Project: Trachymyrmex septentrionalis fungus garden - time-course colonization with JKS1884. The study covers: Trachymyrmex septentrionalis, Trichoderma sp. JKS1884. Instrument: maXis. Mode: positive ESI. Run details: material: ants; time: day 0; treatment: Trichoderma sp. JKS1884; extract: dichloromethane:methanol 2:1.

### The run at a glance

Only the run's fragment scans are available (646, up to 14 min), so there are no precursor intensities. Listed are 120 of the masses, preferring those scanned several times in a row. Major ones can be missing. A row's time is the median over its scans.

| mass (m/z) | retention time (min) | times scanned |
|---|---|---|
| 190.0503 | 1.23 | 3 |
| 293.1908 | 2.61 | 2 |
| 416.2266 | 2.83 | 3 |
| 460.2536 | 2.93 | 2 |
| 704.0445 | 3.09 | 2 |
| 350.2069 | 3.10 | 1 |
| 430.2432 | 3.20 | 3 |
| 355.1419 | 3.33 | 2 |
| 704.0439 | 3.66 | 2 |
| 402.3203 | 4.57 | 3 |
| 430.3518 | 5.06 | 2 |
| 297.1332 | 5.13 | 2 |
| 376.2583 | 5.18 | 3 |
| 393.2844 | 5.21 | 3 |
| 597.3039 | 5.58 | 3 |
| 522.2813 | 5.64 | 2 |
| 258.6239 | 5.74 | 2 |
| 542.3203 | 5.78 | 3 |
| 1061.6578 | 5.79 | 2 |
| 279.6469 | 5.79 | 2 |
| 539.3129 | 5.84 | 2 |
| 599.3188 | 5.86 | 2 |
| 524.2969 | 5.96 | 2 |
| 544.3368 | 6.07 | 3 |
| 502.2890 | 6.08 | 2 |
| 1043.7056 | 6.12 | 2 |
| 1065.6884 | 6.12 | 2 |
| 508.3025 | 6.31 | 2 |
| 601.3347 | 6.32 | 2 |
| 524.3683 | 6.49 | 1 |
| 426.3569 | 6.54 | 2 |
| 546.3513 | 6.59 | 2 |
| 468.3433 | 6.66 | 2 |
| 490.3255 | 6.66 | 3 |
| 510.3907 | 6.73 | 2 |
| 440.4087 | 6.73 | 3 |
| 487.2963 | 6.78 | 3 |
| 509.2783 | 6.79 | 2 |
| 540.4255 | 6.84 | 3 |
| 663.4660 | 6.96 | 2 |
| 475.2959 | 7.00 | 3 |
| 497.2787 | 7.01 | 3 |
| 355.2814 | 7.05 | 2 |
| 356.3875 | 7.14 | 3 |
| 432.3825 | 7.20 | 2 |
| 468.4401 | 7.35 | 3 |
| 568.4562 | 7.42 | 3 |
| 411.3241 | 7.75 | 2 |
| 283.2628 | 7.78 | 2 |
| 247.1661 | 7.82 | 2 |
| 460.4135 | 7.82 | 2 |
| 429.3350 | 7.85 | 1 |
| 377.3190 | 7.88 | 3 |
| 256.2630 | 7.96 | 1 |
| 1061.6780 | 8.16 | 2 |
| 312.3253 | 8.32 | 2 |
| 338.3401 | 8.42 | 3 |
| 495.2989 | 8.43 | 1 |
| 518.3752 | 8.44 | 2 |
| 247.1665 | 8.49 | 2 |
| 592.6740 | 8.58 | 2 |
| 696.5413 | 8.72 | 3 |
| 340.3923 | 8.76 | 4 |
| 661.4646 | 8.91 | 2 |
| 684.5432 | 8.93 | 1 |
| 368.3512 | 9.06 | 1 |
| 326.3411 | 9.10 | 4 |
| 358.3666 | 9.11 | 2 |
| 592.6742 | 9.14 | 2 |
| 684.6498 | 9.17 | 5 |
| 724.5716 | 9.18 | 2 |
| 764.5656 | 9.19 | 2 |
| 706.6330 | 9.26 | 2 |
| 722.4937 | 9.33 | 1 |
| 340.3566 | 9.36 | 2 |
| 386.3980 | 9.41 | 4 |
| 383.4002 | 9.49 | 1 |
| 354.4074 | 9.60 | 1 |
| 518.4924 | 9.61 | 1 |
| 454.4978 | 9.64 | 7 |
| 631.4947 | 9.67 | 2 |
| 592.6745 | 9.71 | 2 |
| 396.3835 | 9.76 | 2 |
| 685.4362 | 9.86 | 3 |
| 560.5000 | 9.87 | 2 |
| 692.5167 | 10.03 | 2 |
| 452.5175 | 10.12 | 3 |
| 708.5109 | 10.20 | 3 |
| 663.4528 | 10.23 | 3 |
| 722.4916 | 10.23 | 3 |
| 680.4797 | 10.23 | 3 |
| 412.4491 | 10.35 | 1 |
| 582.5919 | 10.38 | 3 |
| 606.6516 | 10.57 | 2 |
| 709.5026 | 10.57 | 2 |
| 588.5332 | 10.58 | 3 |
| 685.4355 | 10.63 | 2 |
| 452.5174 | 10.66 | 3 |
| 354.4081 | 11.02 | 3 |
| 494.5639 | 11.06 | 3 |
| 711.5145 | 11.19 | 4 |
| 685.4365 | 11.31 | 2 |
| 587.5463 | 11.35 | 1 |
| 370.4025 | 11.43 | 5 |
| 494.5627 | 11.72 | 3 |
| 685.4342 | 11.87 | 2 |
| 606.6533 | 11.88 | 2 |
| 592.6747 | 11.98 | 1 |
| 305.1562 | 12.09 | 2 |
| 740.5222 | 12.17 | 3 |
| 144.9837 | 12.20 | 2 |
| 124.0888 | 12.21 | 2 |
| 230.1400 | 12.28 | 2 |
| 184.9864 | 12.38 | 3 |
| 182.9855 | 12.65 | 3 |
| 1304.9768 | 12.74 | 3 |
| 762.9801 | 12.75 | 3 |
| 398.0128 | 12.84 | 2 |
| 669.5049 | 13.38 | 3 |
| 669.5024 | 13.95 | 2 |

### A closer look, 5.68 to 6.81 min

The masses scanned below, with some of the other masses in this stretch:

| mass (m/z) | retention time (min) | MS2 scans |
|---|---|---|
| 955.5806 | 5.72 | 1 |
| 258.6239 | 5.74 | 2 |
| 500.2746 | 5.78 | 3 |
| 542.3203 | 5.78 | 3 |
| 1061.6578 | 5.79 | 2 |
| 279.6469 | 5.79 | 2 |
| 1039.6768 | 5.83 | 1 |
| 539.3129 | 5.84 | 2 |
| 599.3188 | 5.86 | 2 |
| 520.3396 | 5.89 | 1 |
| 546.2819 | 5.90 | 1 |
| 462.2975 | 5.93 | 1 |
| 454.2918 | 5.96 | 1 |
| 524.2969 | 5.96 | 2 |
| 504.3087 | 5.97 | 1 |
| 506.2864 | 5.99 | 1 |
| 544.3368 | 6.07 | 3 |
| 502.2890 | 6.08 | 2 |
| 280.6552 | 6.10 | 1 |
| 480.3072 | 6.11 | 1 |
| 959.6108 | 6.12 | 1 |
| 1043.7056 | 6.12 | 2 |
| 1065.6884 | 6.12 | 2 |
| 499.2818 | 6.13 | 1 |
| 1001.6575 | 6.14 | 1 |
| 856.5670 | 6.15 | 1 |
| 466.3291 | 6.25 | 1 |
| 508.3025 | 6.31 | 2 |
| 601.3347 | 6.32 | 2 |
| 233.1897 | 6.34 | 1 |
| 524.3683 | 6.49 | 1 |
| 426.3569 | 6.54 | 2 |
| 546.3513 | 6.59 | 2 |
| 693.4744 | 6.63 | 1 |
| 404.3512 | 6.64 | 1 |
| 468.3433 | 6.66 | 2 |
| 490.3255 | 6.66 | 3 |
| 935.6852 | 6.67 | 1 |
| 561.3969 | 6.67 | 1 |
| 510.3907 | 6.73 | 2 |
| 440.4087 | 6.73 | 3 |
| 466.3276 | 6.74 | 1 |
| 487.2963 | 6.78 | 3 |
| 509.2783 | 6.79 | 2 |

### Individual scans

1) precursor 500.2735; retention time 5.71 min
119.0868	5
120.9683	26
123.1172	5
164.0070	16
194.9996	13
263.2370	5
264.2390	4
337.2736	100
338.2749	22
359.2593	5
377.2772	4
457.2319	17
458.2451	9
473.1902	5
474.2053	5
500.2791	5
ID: Probably LPE 18:2, C23H44NO7P, as [M+Na]+. Estimated probability 0.88.
Annotated peaks:
500.2791 precursor
457.2319 C21H39NaO7P+
359.2593 C21H36NaO3+
123.1172 C9H15+
120.9683 C2H2O4P+
119.0868 C9H11+

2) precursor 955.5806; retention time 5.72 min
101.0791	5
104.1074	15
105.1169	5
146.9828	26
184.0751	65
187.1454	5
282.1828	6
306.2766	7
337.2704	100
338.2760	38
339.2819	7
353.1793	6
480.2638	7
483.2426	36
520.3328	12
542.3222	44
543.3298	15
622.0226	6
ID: Appears at about the same time as scan 1, and the two masses fit one molecule, C23H44NO7P, as [M+Na]+ there and [2M+H]+ here. A weak lead: LPE 18:2, C23H44NO7P, [2M+H]+. This ion alone may not settle the call. Estimated probability 0.60.
Annotated peaks:
337.2704 C16H37N2O5+
282.1828 C12H29NO4P+
187.1454 C9H19N2O2+
184.0751 C5H15NO4P+
104.1074 C5H14NO+

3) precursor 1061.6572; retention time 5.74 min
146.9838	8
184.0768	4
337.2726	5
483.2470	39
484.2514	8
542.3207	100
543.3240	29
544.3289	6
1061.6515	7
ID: Best ion formula, uncertain: C52H100N2NaO14P2+. Some main peaks are unassigned, so the spectrum may be mixed.

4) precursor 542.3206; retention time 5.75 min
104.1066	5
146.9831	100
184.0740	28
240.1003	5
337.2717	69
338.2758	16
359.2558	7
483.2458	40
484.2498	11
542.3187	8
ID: Likely formula C26H50NO7P ([M+Na]+, ion C26H50NNaO7P+). Estimated probability 0.97.
Annotated peaks:
542.3187 precursor
359.2558 C21H36NaO3+
337.2717 C19H38NaO3+
146.9831 C2H5NaO4P+
104.1066 C5H14NO+

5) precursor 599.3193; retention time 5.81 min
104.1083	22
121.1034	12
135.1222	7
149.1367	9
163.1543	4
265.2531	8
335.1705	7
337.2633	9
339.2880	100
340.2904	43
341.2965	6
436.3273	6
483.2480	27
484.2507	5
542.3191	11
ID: Best ion formula, uncertain: C27H52O12P+. A better scan would help confirm this.

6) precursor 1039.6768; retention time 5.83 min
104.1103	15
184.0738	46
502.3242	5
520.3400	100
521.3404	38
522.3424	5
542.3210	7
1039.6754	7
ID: Appears at about the same time as scan 4, and the two masses fit one molecule, C26H50NO7P, as [M+Na]+ there and [2M+H]+ here. That would make the ion C52H101N2O14P2+.

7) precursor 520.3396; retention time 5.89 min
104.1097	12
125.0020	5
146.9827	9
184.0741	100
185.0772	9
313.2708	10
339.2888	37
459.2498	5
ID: A weak lead: LPC 18:2, C26H50NO7P, [M+H]+. Estimated probability 0.60.
Annotated peaks:
339.2888 C21H39O3+
184.0741 C5H15NO4P+

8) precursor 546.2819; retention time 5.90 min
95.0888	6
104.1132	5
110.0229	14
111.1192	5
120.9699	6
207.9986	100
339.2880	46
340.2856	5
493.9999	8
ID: Likely formula C24H46NO9P ([M+Na]+, ion C24H46NNaO9P+). Estimated probability 0.92. Likely class: Glycerophospholipids.
Annotated peaks:
339.2880 C19H40NaO3+
207.9986 C3H8NNaO6P+
120.9699 C2H2O4P+
110.0229 C3H5NNaO2+

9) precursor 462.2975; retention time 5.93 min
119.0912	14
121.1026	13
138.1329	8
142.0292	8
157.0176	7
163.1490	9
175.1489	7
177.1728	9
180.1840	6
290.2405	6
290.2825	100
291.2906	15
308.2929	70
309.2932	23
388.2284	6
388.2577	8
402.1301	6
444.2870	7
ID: By mass alone: 163.1490 C12H19+, 121.1026 C9H13+.

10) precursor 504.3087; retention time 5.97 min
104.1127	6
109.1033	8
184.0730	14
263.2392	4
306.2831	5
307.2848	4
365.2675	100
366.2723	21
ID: Best ion formula, uncertain: C25H47NO7P+. A better scan would help confirm this.

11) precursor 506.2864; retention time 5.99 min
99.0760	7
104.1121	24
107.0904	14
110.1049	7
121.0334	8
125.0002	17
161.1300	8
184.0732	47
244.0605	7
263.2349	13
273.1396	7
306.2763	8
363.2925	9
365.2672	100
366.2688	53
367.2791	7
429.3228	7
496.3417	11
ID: Best ion formula, uncertain: C24H45NO8P+.

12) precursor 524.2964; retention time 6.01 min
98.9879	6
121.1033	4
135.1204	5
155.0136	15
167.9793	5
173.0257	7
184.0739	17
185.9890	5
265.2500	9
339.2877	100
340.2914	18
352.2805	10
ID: Comes out with scan 8, and together they fit one molecule, C24H46NO9P, as [M+Na]+ there and [M+H]+ here. A weak lead: LPS 18:1, C24H46NO9P, [M+H]+.

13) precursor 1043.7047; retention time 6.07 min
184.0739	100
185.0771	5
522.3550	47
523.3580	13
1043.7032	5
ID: Ion formula C52H105N2O14P2+; adduct and structure open. Estimated probability 0.90.
Annotated peaks:
1043.7032 precursor
184.0739 C5H15NO4P+

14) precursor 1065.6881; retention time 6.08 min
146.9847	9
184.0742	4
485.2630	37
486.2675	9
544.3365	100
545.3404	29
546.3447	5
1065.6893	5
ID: Ion formula C52H104N2NaO14P2+; adduct and structure open. Some main peaks are unassigned, so the spectrum may be mixed.

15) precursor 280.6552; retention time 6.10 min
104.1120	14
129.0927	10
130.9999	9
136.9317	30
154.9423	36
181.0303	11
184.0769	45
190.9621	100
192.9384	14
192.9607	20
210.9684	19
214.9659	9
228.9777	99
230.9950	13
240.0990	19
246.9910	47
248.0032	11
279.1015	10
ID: Likely inorganic or metal-containing ion. Estimated probability 0.80.

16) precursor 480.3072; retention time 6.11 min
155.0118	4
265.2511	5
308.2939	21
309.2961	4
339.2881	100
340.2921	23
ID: LPE 18:1, C23H46NO7P, [M+H]+; lysophosphatidylethanolamine by its class-specific fragments.
Annotated peaks:
155.0118 C3H8O5P+

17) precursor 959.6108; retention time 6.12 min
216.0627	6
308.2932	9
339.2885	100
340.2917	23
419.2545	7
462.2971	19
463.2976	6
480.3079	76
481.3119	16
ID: Comes out with scan 16, and the two masses fit one molecule, C23H46NO7P, as [M+H]+ there and [2M+H]+ here. That would make the ion C46H93N2O14P2+.

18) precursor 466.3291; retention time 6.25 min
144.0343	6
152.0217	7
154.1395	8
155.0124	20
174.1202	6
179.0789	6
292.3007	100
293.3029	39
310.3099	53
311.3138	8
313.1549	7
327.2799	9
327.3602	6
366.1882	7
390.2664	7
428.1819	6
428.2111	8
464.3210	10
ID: Ion formula C23H49NO6P+; adduct and structure open. A better scan would help confirm this.

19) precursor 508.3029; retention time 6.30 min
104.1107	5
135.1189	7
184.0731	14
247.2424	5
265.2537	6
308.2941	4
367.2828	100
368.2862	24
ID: Best ion formula, uncertain: C24H47NO8P+. A better scan would help confirm this.

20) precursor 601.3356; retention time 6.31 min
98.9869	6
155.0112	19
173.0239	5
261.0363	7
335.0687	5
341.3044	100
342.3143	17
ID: Probably LPI 18:0, C27H53O12P, as [M+H]+. Estimated probability 0.76.
Annotated peaks:
341.3044 C21H41O3+
155.0112 C3H8O5P+

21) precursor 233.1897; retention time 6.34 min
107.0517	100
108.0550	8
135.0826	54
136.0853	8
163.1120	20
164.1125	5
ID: Best ion formula, uncertain: C16H25O+. A better scan would help confirm this. Some main peaks are unassigned, so the spectrum may be mixed.

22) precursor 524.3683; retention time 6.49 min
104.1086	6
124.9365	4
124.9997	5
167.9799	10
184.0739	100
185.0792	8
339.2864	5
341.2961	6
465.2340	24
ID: Fragments are those of a lysophosphatidylcholine. Mass fits LPC 18:0, C26H54NO7P, as [M+H]+.
Annotated peaks:
184.0739 C5H15NO4P+
124.9997 C2H6O4P+
104.1086 C5H14NO+

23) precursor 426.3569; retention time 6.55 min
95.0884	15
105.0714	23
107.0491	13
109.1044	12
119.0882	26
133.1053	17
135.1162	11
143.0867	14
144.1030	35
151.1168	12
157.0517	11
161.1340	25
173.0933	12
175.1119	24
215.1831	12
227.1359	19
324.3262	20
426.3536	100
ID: By mass alone: 161.1340 C12H17+, 144.1030 C7H14NO2+, 143.0867 C11H11+, 105.0714 C8H9+.

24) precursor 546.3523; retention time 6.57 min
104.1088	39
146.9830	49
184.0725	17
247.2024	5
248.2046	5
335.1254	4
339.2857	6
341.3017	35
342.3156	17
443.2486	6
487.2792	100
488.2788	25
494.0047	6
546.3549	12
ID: A weak lead: LPC 18:0, C26H54NO7P, [M+Na]+. Estimated probability 0.52.
Annotated peaks:
546.3549 precursor
488.2788 C22H44NNaO7P+
487.2792 C23H45NaO7P+
335.1254 C12H25NaO7P+
146.9830 C2H5NaO4P+

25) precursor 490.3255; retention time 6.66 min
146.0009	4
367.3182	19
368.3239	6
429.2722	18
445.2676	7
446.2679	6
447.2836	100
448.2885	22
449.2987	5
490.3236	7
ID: Ion formula C23H50NNaO6P+; adduct and structure open. A better scan would help confirm this.

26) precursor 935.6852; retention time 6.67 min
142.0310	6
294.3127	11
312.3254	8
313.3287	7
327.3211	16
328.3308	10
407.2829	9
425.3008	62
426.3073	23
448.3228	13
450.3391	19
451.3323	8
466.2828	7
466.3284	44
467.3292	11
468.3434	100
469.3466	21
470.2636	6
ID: A weak lead: LPE O-18:0, C23H50NO6P, [2M+H]+. This ion alone may not settle the call. Estimated probability 0.61.

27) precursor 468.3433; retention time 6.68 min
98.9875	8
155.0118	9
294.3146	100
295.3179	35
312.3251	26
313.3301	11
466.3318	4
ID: Appears at about the same time as scan 26, and together they fit one molecule, C23H50NO6P, as [2M+H]+ there and [M+H]+ here. That would make the ion C23H51NO6P+.

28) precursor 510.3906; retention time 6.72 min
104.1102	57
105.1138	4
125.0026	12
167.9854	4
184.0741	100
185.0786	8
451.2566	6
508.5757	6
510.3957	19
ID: Likely formula C26H56NO6P ([M+H]+, ion C26H57NO6P+). Estimated probability 0.92. Likely class: Glycerophospholipids. A better scan would help confirm this.
Chance of each structure:
0.04 CCCCCCCCCCCCCCCCCOCC(COP(=O)([O-])OCC[N+](C)(C)C)OC as [M+H]+
0.04 1-O-Hexadecyl-2-O-ethyl-glycero-3-phosphocholine, CCCCCCCCCCCCCCCCOCC(COP(=O)(O)OCC[N+](C)(C)C)OCC as [M+H]+
0.03 CCCCCCCCCCCCCCCCCCC(OP(=O)(O)OCC[N+](C)(C)C)C(O)CO as [M+H]+
0.89 none of these
Annotated peaks:
510.3957 precursor
184.0741 C5H15NO4P+

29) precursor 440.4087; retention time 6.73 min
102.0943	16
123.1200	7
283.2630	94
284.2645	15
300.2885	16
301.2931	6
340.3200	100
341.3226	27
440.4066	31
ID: Ion formula C27H54NO3+; adduct and structure open. A better scan would help confirm this.

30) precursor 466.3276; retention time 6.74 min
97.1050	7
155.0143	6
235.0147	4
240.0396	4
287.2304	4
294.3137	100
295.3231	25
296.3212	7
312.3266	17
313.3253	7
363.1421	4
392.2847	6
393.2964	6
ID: Ion formula C23H49NO6P+; adduct and structure open. A better scan would help confirm this.

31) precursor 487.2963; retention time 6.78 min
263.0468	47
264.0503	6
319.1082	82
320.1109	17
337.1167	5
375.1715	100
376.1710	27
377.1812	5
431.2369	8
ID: [M+H]+ of C29H43O4P; best candidate, uncertain: CC(C)(C)c1cc2c(c(C(C)(C)C)c1)OP(=O)(O)Oc1c(cc(C(C)(C)C)cc1C(C)(C)C)C2. A better scan would help confirm this. Estimated probability 0.53.
Chance of each structure for C29H43O4P [M+H]+:
0.53 CC(C)(C)c1cc2c(c(C(C)(C)C)c1)OP(=O)(O)Oc1c(cc(C(C)(C)C)cc1C(C)(C)C)C2
0.47 none of these
Annotated peaks:
431.2369 C25H36O4P+
375.1715 C21H28O4P+
263.0468 C13H12O4P+

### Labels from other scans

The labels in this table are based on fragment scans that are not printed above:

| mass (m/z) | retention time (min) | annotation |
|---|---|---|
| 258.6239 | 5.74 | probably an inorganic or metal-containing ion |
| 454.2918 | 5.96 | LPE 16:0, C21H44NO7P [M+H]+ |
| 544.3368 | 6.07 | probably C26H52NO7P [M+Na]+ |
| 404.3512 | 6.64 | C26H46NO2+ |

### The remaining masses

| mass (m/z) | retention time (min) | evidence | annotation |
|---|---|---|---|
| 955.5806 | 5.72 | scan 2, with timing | probably [2M+H]+ of the molecule that gives 500.2746 (likely LPE 18:2) |
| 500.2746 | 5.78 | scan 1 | likely LPE 18:2, C23H44NO7P [M+Na]+ |
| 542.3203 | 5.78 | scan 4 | probably C26H50NO7P [M+Na]+ |
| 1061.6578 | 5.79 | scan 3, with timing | probably [2M+Na]+ of the molecule that gives 542.3203 (C26H50NO7P) |
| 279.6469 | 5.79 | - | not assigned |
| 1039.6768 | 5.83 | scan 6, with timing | probably [2M+H]+ of the molecule that gives 520.3396 (tentatively LPC 18:2) |
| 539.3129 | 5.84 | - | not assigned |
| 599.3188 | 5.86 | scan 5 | tentatively C27H52O12P+ |
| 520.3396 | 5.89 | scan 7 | tentatively LPC 18:2, C26H50NO7P [M+H]+ |
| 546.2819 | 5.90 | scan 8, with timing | probably [M+Na]+ of the molecule that gives 524.2969 (tentatively LPS 18:1) |
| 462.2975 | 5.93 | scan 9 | not assigned |
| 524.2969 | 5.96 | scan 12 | tentatively LPS 18:1, C24H46NO9P [M+H]+ |
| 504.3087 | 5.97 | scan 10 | tentatively C25H47NO7P+ |
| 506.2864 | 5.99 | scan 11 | tentatively C24H45NO8P+ |
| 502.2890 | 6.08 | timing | probably [M+Na]+ of the molecule that gives 480.3072 (LPE 18:1) |
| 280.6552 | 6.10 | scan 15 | probably an inorganic or metal-containing ion |
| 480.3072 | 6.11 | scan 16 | LPE 18:1, C23H46NO7P [M+H]+ |
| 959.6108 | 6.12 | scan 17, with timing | probably [2M+H]+ of the molecule that gives 480.3072 (LPE 18:1) |
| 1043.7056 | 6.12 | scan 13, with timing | probably [2M+H]+ of the molecule that gives 544.3368 (C26H52NO7P) |
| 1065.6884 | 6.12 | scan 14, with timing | probably [2M+Na]+ of the molecule that gives 544.3368 (C26H52NO7P) |
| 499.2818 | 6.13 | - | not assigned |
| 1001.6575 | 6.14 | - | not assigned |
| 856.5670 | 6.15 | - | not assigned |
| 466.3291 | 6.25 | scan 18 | probably C23H49NO6P+ |
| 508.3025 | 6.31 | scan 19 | tentatively C24H47NO8P+ |
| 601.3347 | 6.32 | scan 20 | likely LPI 18:0, C27H53O12P [M+H]+ |
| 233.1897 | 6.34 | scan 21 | tentatively C16H25O+ (the spectrum may be mixed) |
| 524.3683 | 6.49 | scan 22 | LPC 18:0, C26H54NO7P [M+H]+ |
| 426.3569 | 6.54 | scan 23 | not assigned |
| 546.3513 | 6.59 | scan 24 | tentatively LPC 18:0, C26H54NO7P [M+Na]+ |
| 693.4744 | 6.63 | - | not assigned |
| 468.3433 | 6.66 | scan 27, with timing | probably [M+H]+ of the molecule that gives 935.6852 (tentatively LPE O-18:0) |
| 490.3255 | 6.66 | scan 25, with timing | probably [M+Na]+ of the molecule that gives 935.6852 (tentatively LPE O-18:0) |
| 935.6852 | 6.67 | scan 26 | tentatively LPE O-18:0, C23H50NO6P [2M+H]+ |
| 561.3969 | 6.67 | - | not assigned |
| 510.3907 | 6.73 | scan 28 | probably C26H56NO6P [M+H]+ |
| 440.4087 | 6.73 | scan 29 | probably C27H54NO3+ |
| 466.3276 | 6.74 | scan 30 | probably C23H49NO6P+ |
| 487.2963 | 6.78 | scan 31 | tentatively CC(C)(C)c1cc2c(c(C(C)(C)C)c1)OP(=O)(O)Oc1c(cc(C(C)(C)C)cc1C(C)(C)C)C2, C29H43O4P [M+H]+, usually a lab contaminant |
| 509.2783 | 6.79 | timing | probably [M+Na]+ of the molecule that gives 487.2963 (C29H43O4P), usually a lab contaminant |

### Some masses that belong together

- At 5.78 min, 2 masses probably come from one molecule, likely LPE 18:2 (C23H44NO7P): 500.2746 [M+Na]+ and 955.5806 [2M+H]+.
- At 5.78 min, 2 masses probably come from one molecule, C26H50NO7P: 542.3203 [M+Na]+ and 1061.6578 [2M+Na]+.
- At 5.89 min, 2 masses probably come from one molecule, tentatively LPC 18:2 (C26H50NO7P): 520.3396 [M+H]+ and 1039.6768 [2M+H]+.
- At 5.96 min, 2 masses probably come from one molecule, tentatively LPS 18:1 (C24H46NO9P): 524.2969 [M+H]+ and 546.2819 [M+Na]+.
- At 6.07 min, 3 masses probably come from one molecule, C26H52NO7P: 544.3368 [M+Na]+, 1043.7056 [2M+H]+ and 1065.6884 [2M+Na]+.
- At 6.11 min, 3 masses probably come from one molecule, LPE 18:1 (C23H46NO7P): 480.3072 [M+H]+, 502.2890 [M+Na]+ and 959.6108 [2M+H]+.
- At 6.67 min, 3 masses probably come from one molecule, tentatively LPE O-18:0 (C23H50NO6P): 935.6852 [2M+H]+, 468.3433 [M+H]+ and 490.3255 [M+Na]+.
- At 6.78 min, 2 masses probably come from one molecule, tentatively CC(C)(C)c1cc2c(c(C(C)(C)C)c1)OP(=O)(O)Oc1c(cc(C(C)(C)C)cc1C(C)(C)C)C2 (C29H43O4P), usually a lab contaminant: 487.2963 [M+H]+ and 509.2783 [M+Na]+.